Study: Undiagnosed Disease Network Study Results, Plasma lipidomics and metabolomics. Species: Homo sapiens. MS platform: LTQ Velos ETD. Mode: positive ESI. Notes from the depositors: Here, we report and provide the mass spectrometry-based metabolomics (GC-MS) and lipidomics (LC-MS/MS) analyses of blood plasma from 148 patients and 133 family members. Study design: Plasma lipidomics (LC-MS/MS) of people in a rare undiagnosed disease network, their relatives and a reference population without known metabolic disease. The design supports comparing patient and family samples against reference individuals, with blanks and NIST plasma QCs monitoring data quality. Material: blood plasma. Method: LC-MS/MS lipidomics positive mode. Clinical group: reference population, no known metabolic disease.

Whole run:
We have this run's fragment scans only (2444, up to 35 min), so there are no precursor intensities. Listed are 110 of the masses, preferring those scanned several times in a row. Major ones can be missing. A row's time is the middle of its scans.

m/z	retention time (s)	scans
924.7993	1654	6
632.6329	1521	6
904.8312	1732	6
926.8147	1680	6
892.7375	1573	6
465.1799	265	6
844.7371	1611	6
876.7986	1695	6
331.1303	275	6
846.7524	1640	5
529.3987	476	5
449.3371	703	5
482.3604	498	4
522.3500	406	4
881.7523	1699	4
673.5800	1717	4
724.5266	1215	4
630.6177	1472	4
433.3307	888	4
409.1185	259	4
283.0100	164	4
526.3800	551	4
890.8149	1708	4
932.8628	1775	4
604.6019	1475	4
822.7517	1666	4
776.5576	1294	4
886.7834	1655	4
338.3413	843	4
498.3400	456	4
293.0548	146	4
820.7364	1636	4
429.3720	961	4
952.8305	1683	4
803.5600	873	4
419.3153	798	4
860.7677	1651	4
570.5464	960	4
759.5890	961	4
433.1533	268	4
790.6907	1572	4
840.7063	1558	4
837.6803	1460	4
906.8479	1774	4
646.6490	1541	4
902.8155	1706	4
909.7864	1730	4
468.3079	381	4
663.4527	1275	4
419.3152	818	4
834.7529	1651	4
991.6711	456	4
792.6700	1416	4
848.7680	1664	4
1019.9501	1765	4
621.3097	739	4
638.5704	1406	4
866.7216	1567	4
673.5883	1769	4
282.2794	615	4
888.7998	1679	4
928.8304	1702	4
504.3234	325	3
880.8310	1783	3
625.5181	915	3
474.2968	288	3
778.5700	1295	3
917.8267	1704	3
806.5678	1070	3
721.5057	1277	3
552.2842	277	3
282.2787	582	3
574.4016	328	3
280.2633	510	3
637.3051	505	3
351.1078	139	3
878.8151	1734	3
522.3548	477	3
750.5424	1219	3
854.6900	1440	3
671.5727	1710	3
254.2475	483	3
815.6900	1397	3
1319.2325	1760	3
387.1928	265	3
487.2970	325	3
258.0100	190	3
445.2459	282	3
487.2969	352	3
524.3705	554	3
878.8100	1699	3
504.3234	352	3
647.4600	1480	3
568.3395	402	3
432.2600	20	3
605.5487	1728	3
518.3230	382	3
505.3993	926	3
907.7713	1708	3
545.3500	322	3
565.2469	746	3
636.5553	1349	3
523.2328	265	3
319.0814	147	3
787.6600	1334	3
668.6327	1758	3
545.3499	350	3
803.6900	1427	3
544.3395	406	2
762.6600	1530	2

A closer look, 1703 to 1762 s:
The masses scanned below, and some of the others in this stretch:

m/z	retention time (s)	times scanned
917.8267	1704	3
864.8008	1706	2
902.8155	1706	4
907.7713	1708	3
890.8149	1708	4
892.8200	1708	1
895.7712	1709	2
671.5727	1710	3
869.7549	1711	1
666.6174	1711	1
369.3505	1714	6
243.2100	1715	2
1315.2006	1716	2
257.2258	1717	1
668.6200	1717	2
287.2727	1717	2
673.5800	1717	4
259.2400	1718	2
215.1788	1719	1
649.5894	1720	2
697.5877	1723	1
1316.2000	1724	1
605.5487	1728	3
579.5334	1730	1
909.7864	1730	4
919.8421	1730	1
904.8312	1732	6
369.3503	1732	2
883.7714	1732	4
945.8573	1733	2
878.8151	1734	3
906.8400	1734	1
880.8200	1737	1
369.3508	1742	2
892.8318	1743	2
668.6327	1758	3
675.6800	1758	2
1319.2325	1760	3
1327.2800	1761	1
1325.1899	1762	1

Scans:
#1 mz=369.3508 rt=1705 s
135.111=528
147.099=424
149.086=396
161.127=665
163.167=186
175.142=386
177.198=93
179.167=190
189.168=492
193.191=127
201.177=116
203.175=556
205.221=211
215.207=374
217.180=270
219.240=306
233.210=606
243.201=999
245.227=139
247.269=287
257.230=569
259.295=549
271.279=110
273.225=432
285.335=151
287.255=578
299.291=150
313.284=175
Ion formula probably C27H45+. This scan alone may not settle the call. Some main peaks are unassigned, so the spectrum may be mixed.

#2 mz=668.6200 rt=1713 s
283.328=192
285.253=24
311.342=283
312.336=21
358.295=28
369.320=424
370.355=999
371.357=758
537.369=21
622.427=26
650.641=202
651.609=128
Ion formula probably C41H82NO5+. This scan alone may not settle the call.

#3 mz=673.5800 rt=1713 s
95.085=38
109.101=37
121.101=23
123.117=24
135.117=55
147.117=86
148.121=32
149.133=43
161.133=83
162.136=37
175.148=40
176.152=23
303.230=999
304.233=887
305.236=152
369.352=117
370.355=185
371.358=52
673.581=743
Likely the lipid CE 18:2 (C45H76O2, [M+Na]+). The selected precursor is its M+2 isotope peak. Estimated probability 0.85.

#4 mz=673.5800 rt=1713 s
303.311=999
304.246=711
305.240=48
Ion formula probably C45H76NaO2+. The selected precursor is its M+2 isotope peak.

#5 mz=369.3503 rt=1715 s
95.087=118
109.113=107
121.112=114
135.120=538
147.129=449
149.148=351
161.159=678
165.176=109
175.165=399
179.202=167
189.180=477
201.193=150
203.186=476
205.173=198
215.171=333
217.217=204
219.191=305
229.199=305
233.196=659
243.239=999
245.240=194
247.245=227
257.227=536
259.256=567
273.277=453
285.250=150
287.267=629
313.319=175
Ion formula probably C27H45+. This scan alone may not settle the call. Some main peaks are unassigned, so the spectrum may be mixed.

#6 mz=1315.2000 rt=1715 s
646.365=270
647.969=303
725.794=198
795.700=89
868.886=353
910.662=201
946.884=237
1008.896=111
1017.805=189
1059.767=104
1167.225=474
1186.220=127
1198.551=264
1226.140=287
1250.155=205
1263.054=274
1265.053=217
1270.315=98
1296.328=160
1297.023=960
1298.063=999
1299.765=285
Ion formula probably C90H156NO4+. Another ion of the same compound would help confirm this.

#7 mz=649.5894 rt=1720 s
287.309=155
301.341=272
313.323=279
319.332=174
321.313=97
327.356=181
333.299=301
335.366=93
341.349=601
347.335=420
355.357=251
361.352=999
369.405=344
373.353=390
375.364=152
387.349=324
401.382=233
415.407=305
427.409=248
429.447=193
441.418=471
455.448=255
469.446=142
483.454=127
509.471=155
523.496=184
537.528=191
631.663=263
Ion formula probably C45H77O2+. This scan alone may not settle the call. Some main peaks are unassigned, so the spectrum may be mixed.

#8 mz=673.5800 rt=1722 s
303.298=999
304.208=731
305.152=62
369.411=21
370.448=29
The ion is C45H76NaO2+. The selected precursor is its M+2 isotope peak.

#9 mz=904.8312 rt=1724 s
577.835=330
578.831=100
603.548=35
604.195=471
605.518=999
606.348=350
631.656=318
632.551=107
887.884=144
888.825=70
Ion formula probably C57H110NO6+.

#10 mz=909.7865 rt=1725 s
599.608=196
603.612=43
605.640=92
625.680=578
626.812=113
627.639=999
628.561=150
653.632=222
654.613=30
C57H106NaO6+; most likely C57H106O6 as [M+Na]+. No structure assigned. Estimated probability 0.92. Class: Glycerolipids. This scan alone may not settle the call.
Fragment ions: 599.608: C40H80NaO+ | 627.639: C42H84NaO+

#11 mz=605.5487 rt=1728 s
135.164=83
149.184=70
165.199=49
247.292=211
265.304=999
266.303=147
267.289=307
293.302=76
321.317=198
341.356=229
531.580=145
The ion is C39H73O4+. This scan alone may not settle the call.

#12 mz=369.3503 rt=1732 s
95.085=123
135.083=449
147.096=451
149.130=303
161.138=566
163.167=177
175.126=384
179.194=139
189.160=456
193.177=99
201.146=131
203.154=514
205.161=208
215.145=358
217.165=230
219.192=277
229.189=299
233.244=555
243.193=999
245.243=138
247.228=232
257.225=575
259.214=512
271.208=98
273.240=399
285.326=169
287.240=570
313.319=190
The ion is C27H45+. This scan alone may not settle the call. Some main peaks are unassigned, so the spectrum may be mixed.

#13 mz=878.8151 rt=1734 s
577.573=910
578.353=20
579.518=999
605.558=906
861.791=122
The ion is C55H108NO6+. This scan alone may not settle the call.

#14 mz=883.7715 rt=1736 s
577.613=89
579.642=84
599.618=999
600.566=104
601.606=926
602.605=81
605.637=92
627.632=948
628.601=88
The ion is C55H104NaO6+. This scan alone may not settle the call.

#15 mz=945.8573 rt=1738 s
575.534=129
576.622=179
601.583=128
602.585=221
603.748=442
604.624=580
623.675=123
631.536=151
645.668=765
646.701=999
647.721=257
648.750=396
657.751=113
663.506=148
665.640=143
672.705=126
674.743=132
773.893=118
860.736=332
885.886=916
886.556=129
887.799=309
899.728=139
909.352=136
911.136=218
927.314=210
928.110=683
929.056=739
Ion formula probably C59H113N2O6+. Another ion of the same compound would help confirm this.

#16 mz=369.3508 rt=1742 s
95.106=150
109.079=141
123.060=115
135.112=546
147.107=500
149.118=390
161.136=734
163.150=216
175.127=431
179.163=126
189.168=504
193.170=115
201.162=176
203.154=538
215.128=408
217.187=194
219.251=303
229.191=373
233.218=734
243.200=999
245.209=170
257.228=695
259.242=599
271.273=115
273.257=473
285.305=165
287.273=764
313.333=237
Low-mass fragments fit 135.112 C5H15N2O2+.

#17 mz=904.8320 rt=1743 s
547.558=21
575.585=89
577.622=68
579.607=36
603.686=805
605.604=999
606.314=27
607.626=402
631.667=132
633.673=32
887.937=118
This mass peaks at the same time as that of scan 10, and together they fit one molecule, C57H106O6, as [M+Na]+ there and [M+NH4]+ here. So this ion is probably C57H110NO6+.

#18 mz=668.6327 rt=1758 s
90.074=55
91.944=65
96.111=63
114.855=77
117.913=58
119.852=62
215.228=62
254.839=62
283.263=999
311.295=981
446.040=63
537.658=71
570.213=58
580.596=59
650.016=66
A weak lead: CE 18:1, C45H78O2, [M+NH4]+. Estimated probability 0.56.
Fragment ions: 283.263: C18H35O2+ | 311.295: C20H39O2+

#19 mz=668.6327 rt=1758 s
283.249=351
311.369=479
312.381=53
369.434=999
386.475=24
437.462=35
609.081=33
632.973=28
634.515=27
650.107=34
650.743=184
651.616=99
Ion formula probably C45H82NO2+. This scan alone may not settle the call.

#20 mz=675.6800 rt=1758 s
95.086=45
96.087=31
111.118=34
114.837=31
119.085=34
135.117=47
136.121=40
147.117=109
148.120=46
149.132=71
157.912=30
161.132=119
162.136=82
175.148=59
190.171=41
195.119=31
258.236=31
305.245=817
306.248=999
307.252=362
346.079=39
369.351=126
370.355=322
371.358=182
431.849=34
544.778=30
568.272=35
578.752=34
Low-mass fragments fit 161.132 C12H17+, 149.132 C11H17+, 147.117 C11H15+.

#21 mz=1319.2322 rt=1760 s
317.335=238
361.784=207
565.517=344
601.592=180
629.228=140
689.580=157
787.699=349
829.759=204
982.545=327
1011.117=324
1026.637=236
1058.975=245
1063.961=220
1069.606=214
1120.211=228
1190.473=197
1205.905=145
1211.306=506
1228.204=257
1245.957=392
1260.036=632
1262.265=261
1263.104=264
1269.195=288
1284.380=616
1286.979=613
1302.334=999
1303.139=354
Ion formula probably C90H160NO4+. Another ion of the same compound would help confirm this. Some main peaks are unassigned, so the spectrum may be mixed.

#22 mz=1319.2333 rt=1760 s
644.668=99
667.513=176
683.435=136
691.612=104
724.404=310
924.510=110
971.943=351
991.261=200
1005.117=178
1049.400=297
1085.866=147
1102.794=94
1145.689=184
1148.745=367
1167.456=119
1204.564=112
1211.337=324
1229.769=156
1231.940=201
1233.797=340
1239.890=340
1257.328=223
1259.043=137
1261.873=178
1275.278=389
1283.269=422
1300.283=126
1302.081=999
Ion formula probably C90H160NO4+. Another ion of the same compound would help confirm this. Some main peaks are unassigned, so the spectrum may be mixed.

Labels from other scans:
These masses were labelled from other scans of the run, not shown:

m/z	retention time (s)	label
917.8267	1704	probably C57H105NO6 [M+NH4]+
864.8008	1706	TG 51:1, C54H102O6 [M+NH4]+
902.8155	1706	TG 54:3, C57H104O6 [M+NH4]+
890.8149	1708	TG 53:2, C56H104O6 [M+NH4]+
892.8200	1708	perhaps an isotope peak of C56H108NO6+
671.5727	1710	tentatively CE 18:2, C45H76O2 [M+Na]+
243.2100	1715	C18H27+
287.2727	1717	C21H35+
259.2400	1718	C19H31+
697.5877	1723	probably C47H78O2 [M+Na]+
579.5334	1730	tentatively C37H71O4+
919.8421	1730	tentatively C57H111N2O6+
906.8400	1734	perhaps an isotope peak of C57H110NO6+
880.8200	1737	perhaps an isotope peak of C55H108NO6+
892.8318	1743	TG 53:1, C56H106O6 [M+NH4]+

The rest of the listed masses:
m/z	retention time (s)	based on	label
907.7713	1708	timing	probably [M+Na]+ of the molecule that gives 902.8155 (TG 54:3)
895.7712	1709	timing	probably [M+Na]+ of the molecule that gives 890.8149 (TG 53:2)
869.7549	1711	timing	probably [M+Na]+ of the molecule that gives 864.8008 (TG 51:1)
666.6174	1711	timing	probably [M+NH4]+ of the molecule that gives 671.5727 (tentatively CE 18:2)
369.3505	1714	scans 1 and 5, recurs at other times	tentatively C27H45+ (the spectrum may be mixed) (perhaps background, or a peak's tail)
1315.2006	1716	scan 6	tentatively C90H156NO4+
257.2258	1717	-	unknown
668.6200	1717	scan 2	tentatively C41H82NO5+
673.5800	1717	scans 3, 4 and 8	perhaps an isotope peak of C45H76NaO2+
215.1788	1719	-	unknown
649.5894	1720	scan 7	tentatively C45H77O2+ (the spectrum may be mixed)
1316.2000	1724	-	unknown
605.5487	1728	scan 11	probably C39H73O4+
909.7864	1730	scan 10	probably C57H106O6 [M+Na]+
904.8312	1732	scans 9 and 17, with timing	probably [M+NH4]+ of the molecule that gives 909.7864 (C57H106O6)
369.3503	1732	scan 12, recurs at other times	probably C27H45+ (the spectrum may be mixed) (perhaps background, or a peak's tail)
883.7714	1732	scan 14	probably C55H104NaO6+
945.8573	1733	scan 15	tentatively C59H113N2O6+
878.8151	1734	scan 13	probably C55H108NO6+
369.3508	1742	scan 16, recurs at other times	unknown (perhaps background, or a peak's tail)
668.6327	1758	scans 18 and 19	tentatively CE 18:1, C45H78O2 [M+NH4]+
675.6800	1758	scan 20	unknown
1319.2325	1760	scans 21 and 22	tentatively C90H160NO4+ (the spectrum may be mixed)
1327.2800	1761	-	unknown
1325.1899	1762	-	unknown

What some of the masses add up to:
- At 1706 s, 2 masses probably come from one molecule, TG 51:1 (C54H102O6): 864.8008 [M+NH4]+ and 869.7549 [M+Na]+.
- At 1706 s, 2 masses probably come from one molecule, TG 54:3 (C57H104O6): 902.8155 [M+NH4]+ and 907.7713 [M+Na]+.
- At 1708 s, 2 masses probably come from one molecule, TG 53:2 (C56H104O6): 890.8149 [M+NH4]+ and 895.7712 [M+Na]+.
- At 1710 s, 2 masses probably come from one molecule, tentatively CE 18:2 (C45H76O2): 671.5727 [M+Na]+ and 666.6174 [M+NH4]+.
- At 1730 s, 2 masses probably come from one molecule, C57H106O6: 909.7864 [M+Na]+ and 904.8312 [M+NH4]+.